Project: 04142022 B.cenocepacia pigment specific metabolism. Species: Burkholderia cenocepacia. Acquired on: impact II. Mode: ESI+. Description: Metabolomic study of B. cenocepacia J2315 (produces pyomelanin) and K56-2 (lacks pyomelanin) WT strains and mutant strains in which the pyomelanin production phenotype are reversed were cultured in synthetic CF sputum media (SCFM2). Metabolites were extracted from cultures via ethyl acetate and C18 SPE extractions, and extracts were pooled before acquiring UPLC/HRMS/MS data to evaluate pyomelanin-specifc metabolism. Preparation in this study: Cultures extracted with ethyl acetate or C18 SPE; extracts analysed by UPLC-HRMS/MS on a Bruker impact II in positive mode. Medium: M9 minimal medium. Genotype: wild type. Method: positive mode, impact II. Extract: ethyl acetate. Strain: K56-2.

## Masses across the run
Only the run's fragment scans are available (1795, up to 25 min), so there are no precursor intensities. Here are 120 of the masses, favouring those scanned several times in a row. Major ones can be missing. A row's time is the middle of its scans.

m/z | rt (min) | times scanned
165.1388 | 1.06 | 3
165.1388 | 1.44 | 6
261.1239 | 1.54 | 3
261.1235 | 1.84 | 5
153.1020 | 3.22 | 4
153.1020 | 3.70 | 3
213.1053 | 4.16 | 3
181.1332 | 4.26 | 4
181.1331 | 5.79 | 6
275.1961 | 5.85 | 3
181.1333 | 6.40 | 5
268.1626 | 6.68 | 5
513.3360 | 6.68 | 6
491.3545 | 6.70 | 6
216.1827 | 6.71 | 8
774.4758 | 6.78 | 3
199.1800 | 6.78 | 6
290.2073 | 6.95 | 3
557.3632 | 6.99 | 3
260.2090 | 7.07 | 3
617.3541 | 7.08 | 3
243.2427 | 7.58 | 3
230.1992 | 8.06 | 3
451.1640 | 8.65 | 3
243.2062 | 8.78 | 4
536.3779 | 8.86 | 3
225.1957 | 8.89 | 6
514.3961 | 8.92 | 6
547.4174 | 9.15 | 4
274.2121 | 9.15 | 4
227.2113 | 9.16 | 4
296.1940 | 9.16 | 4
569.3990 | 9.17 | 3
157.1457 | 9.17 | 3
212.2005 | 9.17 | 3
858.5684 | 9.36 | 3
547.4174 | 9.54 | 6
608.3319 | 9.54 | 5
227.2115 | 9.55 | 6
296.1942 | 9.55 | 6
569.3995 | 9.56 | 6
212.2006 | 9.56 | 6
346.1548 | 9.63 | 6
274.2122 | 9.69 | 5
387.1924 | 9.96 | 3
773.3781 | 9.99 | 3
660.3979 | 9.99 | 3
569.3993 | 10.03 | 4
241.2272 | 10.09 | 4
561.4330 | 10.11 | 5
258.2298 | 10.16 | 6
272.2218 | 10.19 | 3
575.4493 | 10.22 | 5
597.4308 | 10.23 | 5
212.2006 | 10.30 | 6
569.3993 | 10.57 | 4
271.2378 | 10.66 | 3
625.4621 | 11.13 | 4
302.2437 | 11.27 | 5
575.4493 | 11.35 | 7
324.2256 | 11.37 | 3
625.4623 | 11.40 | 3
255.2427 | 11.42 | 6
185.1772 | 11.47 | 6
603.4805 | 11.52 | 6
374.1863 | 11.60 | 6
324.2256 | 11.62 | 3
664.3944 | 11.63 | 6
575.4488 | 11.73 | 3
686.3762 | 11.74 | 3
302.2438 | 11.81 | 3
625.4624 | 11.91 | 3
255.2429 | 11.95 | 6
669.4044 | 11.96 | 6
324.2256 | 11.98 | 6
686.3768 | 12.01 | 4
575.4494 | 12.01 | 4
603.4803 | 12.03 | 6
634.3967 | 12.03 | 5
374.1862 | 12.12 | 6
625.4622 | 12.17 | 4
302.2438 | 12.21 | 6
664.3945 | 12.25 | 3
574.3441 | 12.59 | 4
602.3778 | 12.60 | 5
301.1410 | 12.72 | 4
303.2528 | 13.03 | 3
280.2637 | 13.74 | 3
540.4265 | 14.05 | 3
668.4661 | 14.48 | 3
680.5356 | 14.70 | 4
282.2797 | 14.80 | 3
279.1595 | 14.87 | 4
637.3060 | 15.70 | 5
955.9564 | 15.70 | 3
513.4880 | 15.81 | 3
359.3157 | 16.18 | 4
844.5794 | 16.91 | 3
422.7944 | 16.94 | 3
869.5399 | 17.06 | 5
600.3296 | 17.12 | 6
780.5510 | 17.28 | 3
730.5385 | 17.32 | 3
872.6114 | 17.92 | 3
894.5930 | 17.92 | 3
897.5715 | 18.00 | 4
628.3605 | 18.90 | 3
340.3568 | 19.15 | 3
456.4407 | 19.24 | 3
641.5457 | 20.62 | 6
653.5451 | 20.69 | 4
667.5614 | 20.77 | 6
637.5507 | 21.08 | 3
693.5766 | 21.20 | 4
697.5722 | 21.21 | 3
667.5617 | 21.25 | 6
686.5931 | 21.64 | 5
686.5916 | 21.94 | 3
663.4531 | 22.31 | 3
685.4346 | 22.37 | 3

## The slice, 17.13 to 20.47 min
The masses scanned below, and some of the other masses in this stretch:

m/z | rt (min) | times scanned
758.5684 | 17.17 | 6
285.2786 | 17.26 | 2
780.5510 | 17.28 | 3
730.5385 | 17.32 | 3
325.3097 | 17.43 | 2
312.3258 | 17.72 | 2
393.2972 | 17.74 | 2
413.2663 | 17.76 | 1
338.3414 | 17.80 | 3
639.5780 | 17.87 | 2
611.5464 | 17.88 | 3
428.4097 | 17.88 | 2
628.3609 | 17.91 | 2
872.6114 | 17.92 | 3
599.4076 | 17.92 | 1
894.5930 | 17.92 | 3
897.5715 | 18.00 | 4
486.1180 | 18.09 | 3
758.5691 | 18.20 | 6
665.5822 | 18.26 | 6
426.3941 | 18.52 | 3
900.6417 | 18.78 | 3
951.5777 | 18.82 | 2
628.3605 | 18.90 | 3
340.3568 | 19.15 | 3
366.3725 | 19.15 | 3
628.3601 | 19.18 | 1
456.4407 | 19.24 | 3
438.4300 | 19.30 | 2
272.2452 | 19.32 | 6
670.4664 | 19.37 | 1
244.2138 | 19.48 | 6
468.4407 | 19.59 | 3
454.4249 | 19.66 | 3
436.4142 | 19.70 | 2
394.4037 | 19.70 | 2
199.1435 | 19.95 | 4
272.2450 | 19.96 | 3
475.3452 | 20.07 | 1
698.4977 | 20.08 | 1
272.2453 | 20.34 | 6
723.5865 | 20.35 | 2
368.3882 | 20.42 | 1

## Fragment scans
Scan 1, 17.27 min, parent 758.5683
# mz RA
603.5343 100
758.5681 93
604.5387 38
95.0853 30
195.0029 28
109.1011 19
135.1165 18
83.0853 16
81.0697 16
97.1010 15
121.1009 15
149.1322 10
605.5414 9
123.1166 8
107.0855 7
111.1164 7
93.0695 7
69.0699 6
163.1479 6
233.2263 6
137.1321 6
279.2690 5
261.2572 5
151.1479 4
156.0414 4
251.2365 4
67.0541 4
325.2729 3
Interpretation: Tentative composition C42H81NO8P+.
Fragment ions:
m/z 69.0699 C5H9+
m/z 81.0697 C6H9+
m/z 83.0853 C6H11+
m/z 93.0695 C7H9+
m/z 95.0853 C7H11+
m/z 97.1010 C7H13+
m/z 107.0855 C8H11+
m/z 109.1011 C8H13+
m/z 111.1164 C8H15+
m/z 121.1009 C9H13+
m/z 123.1166 C9H15+
m/z 135.1165 C10H15+
m/z 137.1321 C10H17+
m/z 149.1322 C11H17+
m/z 151.1479 C11H19+
m/z 156.0414 C3H11NO4P+
m/z 163.1479 C12H19+
m/z 233.2263 C17H29+
m/z 251.2365 C17H31O+
m/z 261.2572 C19H33+
m/z 279.2690 C19H35O+
m/z 603.5343 C39H71O4+ (loss of C3H10NO4P)
m/z 758.5681 C42H81NO8P+ precursor

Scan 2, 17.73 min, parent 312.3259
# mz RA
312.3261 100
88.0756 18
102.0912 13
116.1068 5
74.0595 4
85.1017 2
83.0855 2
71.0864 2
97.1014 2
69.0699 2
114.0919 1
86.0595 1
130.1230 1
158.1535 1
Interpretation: C20H42NO+; most likely C20H41NO as [M+H]+. No structure assigned. Likely class: Fatty Acyls.
Fragment ions:
m/z 69.0699 C5H9+
m/z 71.0864 C5H11+
m/z 74.0595 C3H8NO+
m/z 83.0855 C6H11+
m/z 85.1017 C6H13+
m/z 86.0595 C4H8NO+
m/z 88.0756 C4H10NO+
m/z 97.1014 C7H13+
m/z 102.0912 C5H12NO+
m/z 114.0919 C6H12NO+ (loss of C14H30)
m/z 116.1068 C6H14NO+ (loss of C14H28)
m/z 130.1230 C7H16NO+ (loss of C13H26)
m/z 158.1535 C9H20NO+ (loss of C11H22)
m/z 312.3261 C20H42NO+ precursor
Structure candidates for C20H41NO [M+H]+, most likely first:
50% Icosanamide, CCCCCCCCCCCCCCCCCCCC(N)=O
4% 3,7,11,15-tetramethylhexadecanamide, CC(C)CCCC(C)CCCC(C)CCCC(C)CC(N)=O
46% other

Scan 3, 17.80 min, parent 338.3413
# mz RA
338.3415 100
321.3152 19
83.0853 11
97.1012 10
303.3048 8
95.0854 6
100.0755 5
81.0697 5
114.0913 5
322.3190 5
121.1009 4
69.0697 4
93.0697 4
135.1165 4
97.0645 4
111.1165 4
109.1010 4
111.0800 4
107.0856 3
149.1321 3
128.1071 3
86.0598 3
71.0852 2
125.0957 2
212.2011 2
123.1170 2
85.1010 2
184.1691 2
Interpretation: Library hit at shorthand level: FA 22:1 amide | C22H43NO | [M+H]+. Double-bond position and branching are not determined. (fatty acid amide).
Fragment ions:
m/z 81.0697 C6H9+
m/z 83.0853 C6H11+
m/z 85.1010 C6H13+
m/z 86.0598 C4H8NO+
m/z 93.0697 C7H9+
m/z 95.0854 C7H11+
m/z 97.0645 C6H9O+
m/z 97.1012 C7H13+
m/z 100.0755 C5H10NO+
m/z 107.0856 C8H11+
m/z 109.1010 C8H13+
m/z 111.0800 C7H11O+
m/z 111.1165 C8H15+
m/z 114.0913 C6H12NO+
m/z 121.1009 C9H13+
m/z 123.1170 C9H15+
m/z 125.0957 C8H13O+
m/z 128.1071 C7H14NO+
m/z 135.1165 C10H15+
m/z 149.1321 C11H17+
m/z 184.1691 C11H22NO+ (loss of C11H22)
m/z 212.2011 C13H26NO+ (loss of C9H18)
m/z 303.3048 C22H39+ (loss of H2O + NH3)
m/z 321.3152 C22H41O+ (loss of NH3)
m/z 338.3415 C22H44NO+ precursor

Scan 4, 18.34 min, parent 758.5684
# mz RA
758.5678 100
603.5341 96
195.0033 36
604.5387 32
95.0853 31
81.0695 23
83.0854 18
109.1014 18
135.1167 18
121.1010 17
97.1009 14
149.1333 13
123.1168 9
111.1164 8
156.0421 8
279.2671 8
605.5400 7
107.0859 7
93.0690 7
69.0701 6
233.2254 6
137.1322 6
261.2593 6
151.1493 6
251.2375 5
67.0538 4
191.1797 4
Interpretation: Tentative composition C42H81NO8P+.
Fragment ions:
m/z 67.0538 C5H7+
m/z 69.0701 C5H9+
m/z 81.0695 C6H9+
m/z 83.0854 C6H11+
m/z 93.0690 C7H9+
m/z 95.0853 C7H11+
m/z 97.1009 C7H13+
m/z 107.0859 C8H11+
m/z 109.1014 C8H13+
m/z 111.1164 C8H15+
m/z 121.1010 C9H13+
m/z 123.1168 C9H15+
m/z 135.1167 C10H15+
m/z 137.1322 C10H17+
m/z 149.1333 C11H17+
m/z 156.0421 C3H11NO4P+
m/z 191.1797 C14H23+
m/z 233.2254 C17H29+
m/z 251.2375 C17H31O+
m/z 261.2593 C19H33+
m/z 279.2671 C19H35O+
m/z 603.5341 C39H71O4+ (loss of C3H10NO4P)
m/z 758.5678 C42H81NO8P+ precursor

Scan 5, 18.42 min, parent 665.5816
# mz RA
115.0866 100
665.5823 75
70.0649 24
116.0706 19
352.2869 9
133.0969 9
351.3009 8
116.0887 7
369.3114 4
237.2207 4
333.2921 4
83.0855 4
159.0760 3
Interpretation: C40H77N2O5+; most likely C40H76N2O5 as [M+H]+. No structure assigned. Likely class: Carboxylic acids and derivatives.
Fragment ions:
m/z 70.0649 C4H8N+
m/z 115.0866 C5H11N2O+
m/z 116.0706 C5H10NO2+
m/z 133.0969 C5H13N2O2+
m/z 351.3009 C21H39N2O2+
m/z 369.3114 C21H41N2O3+
m/z 665.5823 C40H77N2O5+ precursor
Structure candidates for C40H76N2O5 [M+H]+, most likely first:
47% CCCCCCCCCCCCCC(CC(=O)NC(CCCN)C(=O)O)OC(=O)CCCCCCCCCC1CC1CCCCCC
12% CCCCCCCCCC=CCCCCCCCC(=O)OC(CCCCCCCC)CCCCCCC(=O)NC(CCCN)C(=O)O
3% CCCCCCC=CCCCCCCCC(=O)OC(CCCCCCCCCC)CCCCCCCC(=O)NC(CCCN)C(=O)O
38% other

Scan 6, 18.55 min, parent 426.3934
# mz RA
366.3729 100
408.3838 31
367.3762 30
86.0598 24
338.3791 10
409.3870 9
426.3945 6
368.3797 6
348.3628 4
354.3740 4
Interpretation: C26H52NO3+; most likely C26H51NO3 as [M+H]+. No structure assigned.
Fragment ions:
m/z 86.0598 C4H8NO+
m/z 338.3791 C23H48N+ (loss of C3H4O3)
m/z 348.3628 C24H46N+ (loss of C2H6O3)
m/z 366.3729 C24H48NO+ (loss of C2H4O2)
m/z 408.3838 C26H50NO2+ (loss of H2O)
m/z 426.3945 C26H52NO3+ precursor
Structure candidates for C26H51NO3 [M+H]+, most likely first:
12% CCCCCCCCCCCCCCCCCCCCCC(=O)C(CO)NC(C)=O (in silico)
88% other

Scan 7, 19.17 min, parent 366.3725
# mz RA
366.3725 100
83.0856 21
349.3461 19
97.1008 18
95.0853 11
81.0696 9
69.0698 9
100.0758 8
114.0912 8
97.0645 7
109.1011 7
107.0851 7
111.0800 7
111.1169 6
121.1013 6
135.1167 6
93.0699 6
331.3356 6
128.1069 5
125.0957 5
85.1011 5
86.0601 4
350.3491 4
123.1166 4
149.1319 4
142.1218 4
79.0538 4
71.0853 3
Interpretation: C24H48NO+; most likely C24H47NO as [M+H]+. No structure assigned. Likely class: Fatty Acyls.
Fragment ions:
m/z 69.0698 C5H9+
m/z 71.0853 C5H11+
m/z 79.0538 C6H7+
m/z 81.0696 C6H9+
m/z 83.0856 C6H11+
m/z 85.1011 C6H13+
m/z 86.0601 C4H8NO+
m/z 93.0699 C7H9+
m/z 95.0853 C7H11+
m/z 97.0645 C6H9O+
m/z 97.1008 C7H13+
m/z 100.0758 C5H10NO+
m/z 107.0851 C8H11+
m/z 109.1011 C8H13+
m/z 111.0800 C7H11O+
m/z 111.1169 C8H15+
m/z 114.0912 C6H12NO+
m/z 121.1013 C9H13+
m/z 123.1166 C9H15+
m/z 125.0957 C8H13O+
m/z 128.1069 C7H14NO+
m/z 135.1167 C10H15+
m/z 142.1218 C8H16NO+
m/z 149.1319 C11H17+
m/z 331.3356 C24H43+ (loss of H2O + NH3)
m/z 349.3461 C24H45O+ (loss of NH3)
m/z 366.3725 C24H48NO+ precursor

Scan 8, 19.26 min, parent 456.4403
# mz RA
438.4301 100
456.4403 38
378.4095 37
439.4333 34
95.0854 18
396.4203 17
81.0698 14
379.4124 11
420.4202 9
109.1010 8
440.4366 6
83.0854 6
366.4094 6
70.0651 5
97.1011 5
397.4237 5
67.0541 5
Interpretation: Likely the lipid Cer 28:0;O2 (C28H57NO3, [M+H]+).
Fragment ions:
m/z 67.0541 C5H7+
m/z 70.0651 C4H8N+
m/z 81.0698 C6H9+
m/z 83.0854 C6H11+
m/z 95.0854 C7H11+
m/z 97.1011 C7H13+
m/z 109.1010 C8H13+
m/z 366.4094 C25H52N+ (loss of C3H6O3)
m/z 378.4095 C26H52N+ (loss of C2H6O3)
m/z 396.4203 C26H54NO+ (loss of C2H4O2)
m/z 420.4202 C28H54NO+ (loss of 2 H2O)
m/z 438.4301 C28H56NO2+ (loss of H2O)
m/z 456.4403 C28H58NO3+ precursor

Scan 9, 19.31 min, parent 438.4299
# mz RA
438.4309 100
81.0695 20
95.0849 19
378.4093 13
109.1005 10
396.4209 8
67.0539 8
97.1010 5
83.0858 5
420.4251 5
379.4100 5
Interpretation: Comes out with scan 8, and the two masses fit one molecule, C28H57NO3, as [M+H]+ there and [M+H-H2O]+ here. Tentatively the lipid Cer 28:0;O2 (C28H57NO3, [M+H-H2O]+). Another ion of the same compound would help confirm this.
Fragment ions:
m/z 67.0539 C5H7+
m/z 81.0695 C6H9+
m/z 83.0858 C6H11+
m/z 95.0849 C7H11+
m/z 97.1010 C7H13+
m/z 109.1005 C8H13+
m/z 378.4093 C26H52N+ (loss of C2H4O2)
m/z 396.4209 C26H54NO+ (loss of C2H2O)
m/z 438.4309 C28H56NO2+ precursor

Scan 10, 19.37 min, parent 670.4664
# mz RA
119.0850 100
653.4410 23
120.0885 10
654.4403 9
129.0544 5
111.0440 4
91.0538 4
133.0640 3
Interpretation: Tentative composition C40H64NO7+.
Fragment ions:
m/z 119.0850 C9H11+
m/z 129.0544 C6H9O3+
m/z 653.4410 C40H61O7+ (loss of NH3)
m/z 654.4403 C39H60NO7+ (loss of CH4)

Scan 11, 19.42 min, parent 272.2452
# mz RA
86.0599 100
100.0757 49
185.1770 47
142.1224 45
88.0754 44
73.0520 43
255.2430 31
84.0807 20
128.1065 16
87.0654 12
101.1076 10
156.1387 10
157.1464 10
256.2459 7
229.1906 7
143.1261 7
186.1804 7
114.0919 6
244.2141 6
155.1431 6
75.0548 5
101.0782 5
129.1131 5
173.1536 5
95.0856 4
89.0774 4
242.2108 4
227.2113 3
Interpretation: Small ions: 101.1076 C5H13N2+, 75.0548 C2H7N2O+. No formula scored well. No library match.

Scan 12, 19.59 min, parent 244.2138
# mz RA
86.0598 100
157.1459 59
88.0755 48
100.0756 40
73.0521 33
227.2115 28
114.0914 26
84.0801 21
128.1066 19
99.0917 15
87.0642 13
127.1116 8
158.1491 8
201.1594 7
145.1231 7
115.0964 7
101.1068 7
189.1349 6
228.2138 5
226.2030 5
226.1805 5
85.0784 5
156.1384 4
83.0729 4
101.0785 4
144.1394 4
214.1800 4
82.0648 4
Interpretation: Small ions: 101.1068 C5H13N2+, 99.0917 C5H11N2+. Formula candidates: C11H26N5O+, score 0.30. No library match.

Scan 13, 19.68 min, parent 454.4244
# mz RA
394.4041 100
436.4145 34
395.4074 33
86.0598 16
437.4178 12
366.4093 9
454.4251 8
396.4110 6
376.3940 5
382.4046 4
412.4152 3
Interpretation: C28H56NO3+; most likely C28H55NO3 as [M+H]+. No structure assigned.
Fragment ions:
m/z 86.0598 C4H8NO+
m/z 366.4093 C25H52N+ (loss of C3H4O3)
m/z 376.3940 C26H50N+ (loss of C2H6O3)
m/z 394.4041 C26H52NO+ (loss of C2H4O2)
m/z 436.4145 C28H54NO2+ (loss of H2O)
m/z 454.4251 C28H56NO3+ precursor
Structure candidates for C28H55NO3 [M+H]+, most likely first:
12% CCCCCCCCCCCCCCCCCCCCCCCC(=O)C(CO)NC(C)=O (in silico)
88% other

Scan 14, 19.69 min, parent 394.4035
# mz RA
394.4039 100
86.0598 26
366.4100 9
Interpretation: C26H52NO+; most likely C26H51NO as [M+H]+. No structure assigned.
Fragment ions:
m/z 86.0598 C4H8NO+
m/z 366.4100 C25H52N+ (loss of CO)
m/z 394.4039 C26H52NO+ precursor
Structure candidates for C26H51NO [M+H]+, most likely first:
48% 1-docosylpyrrolidin-2-one, CCCCCCCCCCCCCCCCCCCCCCN1CCCC1=O
52% other

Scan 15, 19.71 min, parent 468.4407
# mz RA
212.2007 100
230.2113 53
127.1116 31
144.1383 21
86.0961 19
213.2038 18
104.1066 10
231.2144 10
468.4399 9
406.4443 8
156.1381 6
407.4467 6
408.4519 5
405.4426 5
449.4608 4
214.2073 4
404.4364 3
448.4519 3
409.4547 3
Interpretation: Tentatively 2-(hexadecanoylamino)ethyl undecanoate, CCCCCCCCCCCCCCCC(=O)NCCOC(=O)CCCCCCCCCC or a related isomer (C29H57NO3, [M+H]+). Likely class: Fatty Acyls.
Fragment ions:
m/z 86.0961 C5H12N+
m/z 104.1066 C5H14NO+
m/z 127.1116 C8H15O+
m/z 144.1383 C8H18NO+
m/z 156.1381 C9H18NO+
m/z 212.2007 C13H26NO+
m/z 230.2113 C13H28NO2+
m/z 468.4399 C29H58NO3+ precursor

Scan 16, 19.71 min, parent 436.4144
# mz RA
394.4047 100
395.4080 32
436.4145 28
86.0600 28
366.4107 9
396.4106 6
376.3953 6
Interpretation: Appears at about the same time as scan 13, and together they fit one molecule, C28H55NO3, as [M+H]+ there and [M+H-H2O]+ here. That would make the ion C28H54NO2+.
Fragment ions:
m/z 86.0600 C4H8NO+
m/z 366.4107 C25H52N+ (loss of C3H2O2)
m/z 376.3953 C26H50N+ (loss of C2H4O2)
m/z 394.4047 C26H52NO+ (loss of C2H2O)
m/z 436.4145 C28H54NO2+ precursor

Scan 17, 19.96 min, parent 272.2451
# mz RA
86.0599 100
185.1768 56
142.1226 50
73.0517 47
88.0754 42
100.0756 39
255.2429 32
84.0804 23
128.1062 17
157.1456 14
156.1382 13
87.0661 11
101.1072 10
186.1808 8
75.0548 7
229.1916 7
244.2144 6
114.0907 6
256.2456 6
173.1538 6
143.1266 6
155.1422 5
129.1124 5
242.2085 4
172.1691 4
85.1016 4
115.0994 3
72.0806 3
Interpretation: Small ions: 101.1072 C5H13N2+, 75.0548 C2H7N2O+. No formula scored well. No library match.

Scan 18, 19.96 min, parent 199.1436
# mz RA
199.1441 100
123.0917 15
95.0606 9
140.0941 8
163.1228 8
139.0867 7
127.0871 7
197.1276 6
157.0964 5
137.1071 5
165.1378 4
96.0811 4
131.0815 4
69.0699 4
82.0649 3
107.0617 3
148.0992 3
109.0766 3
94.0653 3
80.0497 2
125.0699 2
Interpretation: Tentative composition C10H19N2O2+.
Fragment ions:
m/z 69.0699 C5H9+ (loss of C5H10N2O2)
m/z 80.0497 C5H6N+ (loss of C5H13NO2)
m/z 82.0649 C5H8N+ (loss of C5H11NO2)
m/z 94.0653 C6H8N+ (loss of C4H11NO2)
m/z 95.0606 C5H7N2+ (loss of C5H12O2)
m/z 96.0811 C6H10N+ (loss of C4H9NO2)
m/z 109.0766 C6H9N2+ (loss of C4H10O2)
m/z 123.0917 C7H11N2+ (loss of C3H8O2)
m/z 125.0699 C6H9N2O+ (loss of C4H10O)
m/z 127.0871 C6H11N2O+ (loss of C4H8O)
m/z 131.0815 C5H11N2O2+ (loss of C5H8)
m/z 137.1071 C8H13N2+ (loss of C2H6O2)
m/z 139.0867 C7H11N2O+ (loss of C3H8O)
m/z 148.0992 C9H12N2+•
m/z 157.0964 C7H13N2O2+ (loss of C3H6)
m/z 163.1228 C10H15N2+ (loss of 2 H2O)
m/z 199.1441 C10H19N2O2+ precursor

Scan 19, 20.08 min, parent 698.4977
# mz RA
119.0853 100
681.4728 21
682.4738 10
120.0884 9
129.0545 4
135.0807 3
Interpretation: C42H68NO7+; most likely C42H64O7 as [M+NH4]+. No structure assigned.
Fragment ions:
m/z 119.0853 C9H11+
m/z 129.0545 C6H9O3+
m/z 681.4728 C42H65O7+ (loss of NH3)
Structure candidates for C42H64O7 [M+NH4]+, most likely first:
33% CCCCCCCCCCCCCCCCCC(=O)OCC(O)C1OC(c2ccc(C)c(C)c2)OC2COC(c3ccc(C)c(C)c3)OC21
67% other

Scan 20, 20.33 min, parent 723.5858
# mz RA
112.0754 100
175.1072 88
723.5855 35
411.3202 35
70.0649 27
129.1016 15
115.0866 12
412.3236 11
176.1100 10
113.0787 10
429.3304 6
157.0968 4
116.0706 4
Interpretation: Tentative composition C42H79N2O7+.
Fragment ions:
m/z 70.0649 C4H8N+
m/z 112.0754 C6H10NO+
m/z 115.0866 C5H11N2O+
m/z 129.1016 C6H13N2O+
m/z 175.1072 C7H15N2O3+
m/z 411.3202 C23H43N2O4+
m/z 429.3304 C23H45N2O5+
m/z 723.5855 C42H79N2O7+ precursor

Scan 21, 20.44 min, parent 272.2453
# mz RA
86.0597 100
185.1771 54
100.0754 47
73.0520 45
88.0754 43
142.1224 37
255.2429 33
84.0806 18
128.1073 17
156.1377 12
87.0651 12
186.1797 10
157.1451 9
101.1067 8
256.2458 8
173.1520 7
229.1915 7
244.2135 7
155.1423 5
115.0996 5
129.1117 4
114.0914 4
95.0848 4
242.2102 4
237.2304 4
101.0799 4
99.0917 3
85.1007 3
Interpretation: Small ions: 101.1067 C5H13N2+. No formula scored well. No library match.

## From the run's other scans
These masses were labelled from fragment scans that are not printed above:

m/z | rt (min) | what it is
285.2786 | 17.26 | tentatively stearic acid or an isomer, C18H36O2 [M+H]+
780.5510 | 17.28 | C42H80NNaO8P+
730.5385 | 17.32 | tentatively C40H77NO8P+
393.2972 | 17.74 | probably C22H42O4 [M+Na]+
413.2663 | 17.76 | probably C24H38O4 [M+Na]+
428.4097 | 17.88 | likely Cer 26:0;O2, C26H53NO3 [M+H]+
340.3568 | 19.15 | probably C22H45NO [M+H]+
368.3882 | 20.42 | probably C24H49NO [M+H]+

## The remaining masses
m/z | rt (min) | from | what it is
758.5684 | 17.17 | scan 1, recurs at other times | tentatively C42H81NO8P+ (perhaps background, or a peak's tail)
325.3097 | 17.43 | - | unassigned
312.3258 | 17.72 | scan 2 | probably C20H41NO [M+H]+
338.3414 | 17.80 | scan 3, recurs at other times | putatively FA 22:1 amide, C22H43NO [M+H]+, usually a lab contaminant (perhaps background, or a peak's tail)
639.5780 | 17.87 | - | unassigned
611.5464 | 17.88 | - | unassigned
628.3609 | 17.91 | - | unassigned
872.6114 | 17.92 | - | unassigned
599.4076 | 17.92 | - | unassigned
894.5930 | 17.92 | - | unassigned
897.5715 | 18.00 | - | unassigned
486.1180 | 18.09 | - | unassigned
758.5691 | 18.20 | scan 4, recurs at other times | tentatively C42H81NO8P+ (perhaps background, or a peak's tail)
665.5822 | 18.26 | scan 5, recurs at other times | probably C40H76N2O5 [M+H]+ (perhaps background, or a peak's tail)
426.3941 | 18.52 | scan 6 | probably C26H51NO3 [M+H]+
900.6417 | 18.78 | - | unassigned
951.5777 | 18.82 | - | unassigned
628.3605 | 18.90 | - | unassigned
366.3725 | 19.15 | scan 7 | probably C24H47NO [M+H]+
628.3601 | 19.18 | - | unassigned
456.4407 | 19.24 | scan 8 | likely Cer 28:0;O2, C28H57NO3 [M+H]+
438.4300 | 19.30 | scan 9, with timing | probably [M+H-H2O]+ of the molecule that gives 456.4407 (likely Cer 28:0;O2)
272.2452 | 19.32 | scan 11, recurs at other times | unassigned (perhaps background, or a peak's tail)
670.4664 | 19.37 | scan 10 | tentatively C40H64NO7+
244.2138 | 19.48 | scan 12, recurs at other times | unassigned (perhaps background, or a peak's tail)
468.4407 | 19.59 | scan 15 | tentatively 2-(hexadecanoylamino)ethyl undecanoate or an isomer, C29H57NO3 [M+H]+
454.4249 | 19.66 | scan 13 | probably C28H55NO3 [M+H]+
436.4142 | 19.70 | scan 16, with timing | probably [M+H-H2O]+ of the molecule that gives 454.4249 (C28H55NO3)
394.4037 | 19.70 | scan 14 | probably C26H51NO [M+H]+
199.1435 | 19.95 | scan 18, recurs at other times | tentatively C10H19N2O2+ (perhaps background, or a peak's tail)
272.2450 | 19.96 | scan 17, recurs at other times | unassigned (perhaps background, or a peak's tail)
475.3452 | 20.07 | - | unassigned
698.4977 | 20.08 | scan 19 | probably C42H64O7 [M+NH4]+
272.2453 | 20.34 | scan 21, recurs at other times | unassigned (perhaps background, or a peak's tail)
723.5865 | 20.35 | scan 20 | tentatively C42H79N2O7+

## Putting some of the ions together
- At 19.24 min, 2 masses probably come from one molecule, likely Cer 28:0;O2 (C28H57NO3): 456.4407 [M+H]+ and 438.4300 [M+H-H2O]+.
- At 19.66 min, 2 masses probably come from one molecule, C28H55NO3: 454.4249 [M+H]+ and 436.4142 [M+H-H2O]+.